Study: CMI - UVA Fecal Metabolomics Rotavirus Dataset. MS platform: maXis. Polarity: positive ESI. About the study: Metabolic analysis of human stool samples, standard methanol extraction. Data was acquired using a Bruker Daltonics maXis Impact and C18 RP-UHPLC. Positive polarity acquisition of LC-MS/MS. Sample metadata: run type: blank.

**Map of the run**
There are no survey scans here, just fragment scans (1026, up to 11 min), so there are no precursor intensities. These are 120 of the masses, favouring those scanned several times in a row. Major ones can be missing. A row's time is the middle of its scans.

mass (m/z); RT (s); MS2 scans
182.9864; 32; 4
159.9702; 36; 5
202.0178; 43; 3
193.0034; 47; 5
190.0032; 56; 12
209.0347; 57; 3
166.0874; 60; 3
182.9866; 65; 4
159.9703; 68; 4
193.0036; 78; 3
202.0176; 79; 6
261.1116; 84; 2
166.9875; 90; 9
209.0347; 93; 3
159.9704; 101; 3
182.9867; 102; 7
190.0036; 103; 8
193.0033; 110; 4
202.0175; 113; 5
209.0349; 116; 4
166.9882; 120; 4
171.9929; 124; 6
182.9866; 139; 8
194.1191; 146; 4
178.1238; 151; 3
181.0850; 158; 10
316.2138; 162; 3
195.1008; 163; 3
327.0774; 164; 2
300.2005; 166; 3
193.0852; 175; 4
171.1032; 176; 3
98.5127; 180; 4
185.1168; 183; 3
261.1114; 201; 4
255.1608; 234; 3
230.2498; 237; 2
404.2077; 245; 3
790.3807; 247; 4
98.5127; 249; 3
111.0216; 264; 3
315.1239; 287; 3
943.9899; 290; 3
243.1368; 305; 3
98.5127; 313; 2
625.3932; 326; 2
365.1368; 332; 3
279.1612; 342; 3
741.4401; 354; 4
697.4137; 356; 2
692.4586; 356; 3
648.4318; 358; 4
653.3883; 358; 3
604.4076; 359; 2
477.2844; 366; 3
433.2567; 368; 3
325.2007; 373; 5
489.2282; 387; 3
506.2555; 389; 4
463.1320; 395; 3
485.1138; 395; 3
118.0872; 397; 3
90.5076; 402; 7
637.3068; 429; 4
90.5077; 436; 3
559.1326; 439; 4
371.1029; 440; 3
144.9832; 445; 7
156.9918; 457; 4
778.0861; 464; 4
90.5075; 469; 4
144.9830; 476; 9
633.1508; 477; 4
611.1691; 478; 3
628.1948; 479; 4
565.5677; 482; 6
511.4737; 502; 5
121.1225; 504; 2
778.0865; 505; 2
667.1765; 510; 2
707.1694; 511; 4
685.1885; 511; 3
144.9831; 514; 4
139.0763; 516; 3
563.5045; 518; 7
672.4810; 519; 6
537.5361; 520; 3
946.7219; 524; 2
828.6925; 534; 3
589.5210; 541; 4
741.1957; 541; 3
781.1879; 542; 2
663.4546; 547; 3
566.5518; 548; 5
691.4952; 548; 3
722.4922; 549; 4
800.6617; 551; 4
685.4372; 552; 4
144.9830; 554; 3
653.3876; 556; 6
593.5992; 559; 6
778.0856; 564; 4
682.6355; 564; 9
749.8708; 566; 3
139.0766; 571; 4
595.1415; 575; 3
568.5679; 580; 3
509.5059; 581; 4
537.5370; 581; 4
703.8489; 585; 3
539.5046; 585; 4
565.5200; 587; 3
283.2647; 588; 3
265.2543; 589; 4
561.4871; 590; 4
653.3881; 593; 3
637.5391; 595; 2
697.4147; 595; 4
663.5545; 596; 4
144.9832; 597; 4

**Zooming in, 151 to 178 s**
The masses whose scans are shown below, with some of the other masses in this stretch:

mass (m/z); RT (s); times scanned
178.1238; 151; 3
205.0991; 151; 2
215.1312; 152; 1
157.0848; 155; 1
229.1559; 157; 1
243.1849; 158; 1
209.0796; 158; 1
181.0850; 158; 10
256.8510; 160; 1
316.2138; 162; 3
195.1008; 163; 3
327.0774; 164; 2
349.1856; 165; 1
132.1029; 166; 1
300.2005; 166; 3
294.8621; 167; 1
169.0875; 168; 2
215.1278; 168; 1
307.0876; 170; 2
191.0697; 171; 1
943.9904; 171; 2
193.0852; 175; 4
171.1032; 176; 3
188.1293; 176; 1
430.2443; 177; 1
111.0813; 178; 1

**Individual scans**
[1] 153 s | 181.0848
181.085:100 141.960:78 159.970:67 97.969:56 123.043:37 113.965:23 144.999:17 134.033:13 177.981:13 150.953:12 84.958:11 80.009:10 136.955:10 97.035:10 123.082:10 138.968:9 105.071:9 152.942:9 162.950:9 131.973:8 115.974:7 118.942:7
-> Best ion formula, uncertain: C8H14NaO3+. This spectrum alone may not be enough to confirm it. Much of the strong signal is not assigned to this ion.

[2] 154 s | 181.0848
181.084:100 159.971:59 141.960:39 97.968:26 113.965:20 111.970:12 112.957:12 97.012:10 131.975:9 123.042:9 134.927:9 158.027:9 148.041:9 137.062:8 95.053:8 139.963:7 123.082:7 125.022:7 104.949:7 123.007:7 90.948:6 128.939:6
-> Best ion formula, uncertain: C8H14NaO3+. This spectrum alone may not be enough to confirm it. Much of the strong signal is not assigned to this ion.

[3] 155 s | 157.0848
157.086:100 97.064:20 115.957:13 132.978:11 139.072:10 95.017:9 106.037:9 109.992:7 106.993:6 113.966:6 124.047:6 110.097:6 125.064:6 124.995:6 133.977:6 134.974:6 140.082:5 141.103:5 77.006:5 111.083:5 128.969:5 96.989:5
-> Mass differences fit C2H4O2 to 97.064. Low-mass fragments fit 140.082 C6H10N3O+.

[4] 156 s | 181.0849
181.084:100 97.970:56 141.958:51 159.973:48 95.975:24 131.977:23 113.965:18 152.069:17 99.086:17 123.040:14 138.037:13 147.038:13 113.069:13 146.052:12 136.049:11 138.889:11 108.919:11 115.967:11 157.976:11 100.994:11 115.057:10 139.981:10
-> Best ion formula, uncertain: C8H14NaO3+. This ion alone may not settle the call. Much of the strong signal is not assigned to this ion.

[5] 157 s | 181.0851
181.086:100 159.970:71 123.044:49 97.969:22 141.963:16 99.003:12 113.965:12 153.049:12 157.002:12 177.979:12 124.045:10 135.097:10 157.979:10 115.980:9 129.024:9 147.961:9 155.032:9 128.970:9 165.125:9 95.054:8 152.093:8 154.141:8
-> No annotation.

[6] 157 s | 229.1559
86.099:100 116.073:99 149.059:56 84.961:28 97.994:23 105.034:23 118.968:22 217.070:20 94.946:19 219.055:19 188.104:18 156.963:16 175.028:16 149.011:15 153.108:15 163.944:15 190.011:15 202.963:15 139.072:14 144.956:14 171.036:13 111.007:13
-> The ion is C11H21N2O3+. This scan alone may not settle the call. Much of the strong signal is not assigned to this ion.

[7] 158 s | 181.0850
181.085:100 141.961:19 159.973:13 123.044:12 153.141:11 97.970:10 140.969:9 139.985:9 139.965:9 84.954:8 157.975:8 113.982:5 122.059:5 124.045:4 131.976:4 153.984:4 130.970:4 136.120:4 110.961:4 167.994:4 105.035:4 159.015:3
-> Best ion formula, uncertain: C8H14NaO3+. This ion alone may not settle the call.

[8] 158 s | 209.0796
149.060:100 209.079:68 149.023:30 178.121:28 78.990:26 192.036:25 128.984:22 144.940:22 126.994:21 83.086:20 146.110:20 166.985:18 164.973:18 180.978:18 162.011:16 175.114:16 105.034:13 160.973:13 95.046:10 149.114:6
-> Best ion formula, uncertain: C9H14NaO4+. This scan alone may not settle the call. Much of the strong signal is not assigned to this ion.

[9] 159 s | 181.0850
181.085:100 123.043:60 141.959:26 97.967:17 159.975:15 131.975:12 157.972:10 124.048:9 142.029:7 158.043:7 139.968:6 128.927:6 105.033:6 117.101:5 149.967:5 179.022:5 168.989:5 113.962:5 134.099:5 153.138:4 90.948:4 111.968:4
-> Best ion formula, uncertain: C8H14NaO3+. This ion alone may not settle the call.

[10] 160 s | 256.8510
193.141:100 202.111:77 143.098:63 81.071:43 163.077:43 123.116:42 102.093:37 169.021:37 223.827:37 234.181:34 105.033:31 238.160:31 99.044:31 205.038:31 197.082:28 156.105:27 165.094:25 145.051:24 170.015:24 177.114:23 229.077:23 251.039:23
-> No annotation.

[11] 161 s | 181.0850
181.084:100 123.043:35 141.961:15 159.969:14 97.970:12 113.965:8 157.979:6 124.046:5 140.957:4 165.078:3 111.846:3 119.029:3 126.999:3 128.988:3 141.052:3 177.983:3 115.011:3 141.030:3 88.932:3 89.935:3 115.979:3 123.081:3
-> Low-mass fragments fit 123.081 C8H11O+.

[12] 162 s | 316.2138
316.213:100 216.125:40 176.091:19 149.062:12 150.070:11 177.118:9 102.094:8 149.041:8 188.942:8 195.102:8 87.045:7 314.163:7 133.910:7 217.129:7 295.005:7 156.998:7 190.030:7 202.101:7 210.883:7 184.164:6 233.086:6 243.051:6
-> Best ion formula, uncertain: C16H30NO5+.

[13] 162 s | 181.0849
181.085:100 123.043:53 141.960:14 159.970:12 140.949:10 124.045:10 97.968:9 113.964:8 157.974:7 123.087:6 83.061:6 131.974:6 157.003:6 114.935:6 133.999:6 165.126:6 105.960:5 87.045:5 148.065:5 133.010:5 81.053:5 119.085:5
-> Low-mass fragments fit 119.085 C9H11+, 87.045 C4H7O2+.

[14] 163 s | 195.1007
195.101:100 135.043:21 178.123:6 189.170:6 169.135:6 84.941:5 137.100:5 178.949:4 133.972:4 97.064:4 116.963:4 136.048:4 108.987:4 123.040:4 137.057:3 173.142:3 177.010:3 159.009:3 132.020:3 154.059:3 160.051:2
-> Best ion formula, uncertain: C9H16NaO3+. This ion alone may not settle the call.

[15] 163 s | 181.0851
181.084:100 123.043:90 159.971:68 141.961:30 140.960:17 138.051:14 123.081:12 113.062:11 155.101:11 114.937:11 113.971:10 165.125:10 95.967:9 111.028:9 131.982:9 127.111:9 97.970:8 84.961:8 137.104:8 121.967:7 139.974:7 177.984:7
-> Best ion formula, uncertain: C8H14NaO3+. This spectrum alone may not be enough to confirm it.

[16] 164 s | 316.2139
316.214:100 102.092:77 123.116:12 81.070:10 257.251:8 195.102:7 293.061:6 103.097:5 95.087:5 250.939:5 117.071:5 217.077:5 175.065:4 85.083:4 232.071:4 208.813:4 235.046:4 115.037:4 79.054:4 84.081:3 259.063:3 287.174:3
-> Best ion formula, uncertain: C16H30NO5+. This scan alone may not settle the call. (p = 0.57).
Chance of each structure for C16H29NO5 [M+H]+: COC(=O)CCC(=O)OCCN1C(C)(C)CC(O)CC1(C)C 0.23; none of these 0.77
Assigned peaks: 316.214 precursor; 117.071 C9H9+; 102.092 C5H12NO+; 95.087 C7H11+; 84.081 C5H10N+; 81.070 C6H9+; 79.054 C6H7+

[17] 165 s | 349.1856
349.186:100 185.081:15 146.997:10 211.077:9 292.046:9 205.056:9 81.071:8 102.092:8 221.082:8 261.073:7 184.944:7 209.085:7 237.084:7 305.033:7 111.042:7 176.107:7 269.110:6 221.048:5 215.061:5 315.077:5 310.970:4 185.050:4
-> Best ion formula, uncertain: C14H30NaO8+. This ion alone may not settle the call.

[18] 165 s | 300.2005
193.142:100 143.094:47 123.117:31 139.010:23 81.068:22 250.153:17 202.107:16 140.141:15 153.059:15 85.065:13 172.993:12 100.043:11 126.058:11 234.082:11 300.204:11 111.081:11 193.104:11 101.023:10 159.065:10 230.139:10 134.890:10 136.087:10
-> Low-mass fragments fit 123.117 C9H15+, 85.065 C5H9O+.

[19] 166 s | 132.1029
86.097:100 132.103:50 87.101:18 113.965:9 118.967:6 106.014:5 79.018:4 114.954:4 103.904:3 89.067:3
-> Tentatively Leucine, CC(C)CC(N)C(=O)O or a related isomer (C6H13NO2, [M+H]+). (p = 0.52). Likely class: Carboxylic acids and derivatives. This scan alone may not settle the call.
Assigned peaks: 132.103 precursor; 86.097 C5H12N+ (CH2O2 lost)

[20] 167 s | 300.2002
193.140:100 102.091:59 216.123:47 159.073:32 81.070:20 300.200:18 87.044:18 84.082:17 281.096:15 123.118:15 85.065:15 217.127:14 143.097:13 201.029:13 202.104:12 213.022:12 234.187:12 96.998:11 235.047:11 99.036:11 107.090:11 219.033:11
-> Low-mass fragments fit 87.044 C4H7O2+, 84.082 C5H10N+, 81.070 C6H9+.

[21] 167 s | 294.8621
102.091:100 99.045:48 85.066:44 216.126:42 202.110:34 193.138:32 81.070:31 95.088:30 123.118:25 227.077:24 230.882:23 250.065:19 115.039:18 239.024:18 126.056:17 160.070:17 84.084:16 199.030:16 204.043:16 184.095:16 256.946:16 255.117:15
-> Low-mass fragments fit 81.070 C6H9+.

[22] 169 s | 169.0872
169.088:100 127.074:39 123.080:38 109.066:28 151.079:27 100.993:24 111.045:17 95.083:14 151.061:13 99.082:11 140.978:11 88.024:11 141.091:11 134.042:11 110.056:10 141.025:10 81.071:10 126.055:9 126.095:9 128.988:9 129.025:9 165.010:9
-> Mass differences fit CO to 141.091, C2H4O2 to 109.066. Low-mass fragments fit 111.045 C6H7O2+, 109.066 C7H9O+, 81.071 C6H9+.

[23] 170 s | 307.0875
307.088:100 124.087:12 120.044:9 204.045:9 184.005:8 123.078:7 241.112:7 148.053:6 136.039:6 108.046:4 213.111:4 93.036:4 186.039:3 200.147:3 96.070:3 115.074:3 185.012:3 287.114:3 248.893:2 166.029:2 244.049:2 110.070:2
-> Likely formula C13H14N4O3S ([M+H]+, ion C13H15N4O3S+). (p = 0.91).
Chance of each structure for C13H14N4O3S [M+H]+: Cc1cc(C)nc(NS(=O)(=O)c2ccc(NC=O)cc2)n1 0.18; C=Nc1ccc(S(=O)(=O)Nc2nc(C)cc(C)n2)cc1O (in silico) 0.08; formylsulfamethin, Cc1cc(NS(=O)(=O)c2ccc(NC=O)cc2)nc(C)n1 0.08; CC(=O)Nc1ccc(S(=O)(=O)Nc2nccc(C)n2)cc1 0.06; none of these 0.60
Assigned peaks: 307.088 precursor; 204.045 C6H10N3O3S+; 185.012 C5H5N4O2S+; 184.005 C5H4N4O2S+•; 148.053 C9H8O2+•; 136.039 C7H6NO2+; 124.087 C6H10N3+; 123.078 C6H9N3+•; 120.044 C7H6NO+; 108.046 C6H6NO+; 93.036 C3H9OS+

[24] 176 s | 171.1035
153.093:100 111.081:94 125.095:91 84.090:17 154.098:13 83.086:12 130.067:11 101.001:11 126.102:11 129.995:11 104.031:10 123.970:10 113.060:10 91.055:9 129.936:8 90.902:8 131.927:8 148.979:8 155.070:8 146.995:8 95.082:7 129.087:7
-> Mass differences fit H2O to 153.093, C2H4O2 to 111.081. Low-mass fragments fit 113.060 C6H9O2+, 111.081 C7H11O+, 83.086 C6H11+.

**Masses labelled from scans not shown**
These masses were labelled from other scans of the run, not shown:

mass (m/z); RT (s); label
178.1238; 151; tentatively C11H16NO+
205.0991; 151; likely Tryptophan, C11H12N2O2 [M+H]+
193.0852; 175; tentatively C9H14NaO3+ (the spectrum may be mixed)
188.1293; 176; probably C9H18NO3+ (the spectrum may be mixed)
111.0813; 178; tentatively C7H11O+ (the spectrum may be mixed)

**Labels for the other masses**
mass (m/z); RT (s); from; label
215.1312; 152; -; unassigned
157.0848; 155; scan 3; unassigned
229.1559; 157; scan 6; probably C11H21N2O3+ (the spectrum may be mixed)
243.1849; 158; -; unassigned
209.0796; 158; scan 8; tentatively C9H14NaO4+ (the spectrum may be mixed)
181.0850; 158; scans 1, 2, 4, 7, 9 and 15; tentatively C8H14NaO3+ (the spectrum may be mixed)
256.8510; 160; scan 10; unassigned
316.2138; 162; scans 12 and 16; tentatively C16H30NO5+
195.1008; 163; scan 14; tentatively C9H16NaO3+
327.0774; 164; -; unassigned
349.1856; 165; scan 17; tentatively C14H30NaO8+
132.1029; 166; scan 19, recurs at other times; tentatively Leucine or an isomer, C6H13NO2 [M+H]+ (perhaps background, or a peak's tail)
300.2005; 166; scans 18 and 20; unassigned
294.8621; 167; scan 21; unassigned
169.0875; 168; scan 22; unassigned
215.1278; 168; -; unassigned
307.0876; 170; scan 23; probably C13H14N4O3S [M+H]+
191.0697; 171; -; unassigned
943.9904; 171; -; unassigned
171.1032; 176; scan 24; unassigned
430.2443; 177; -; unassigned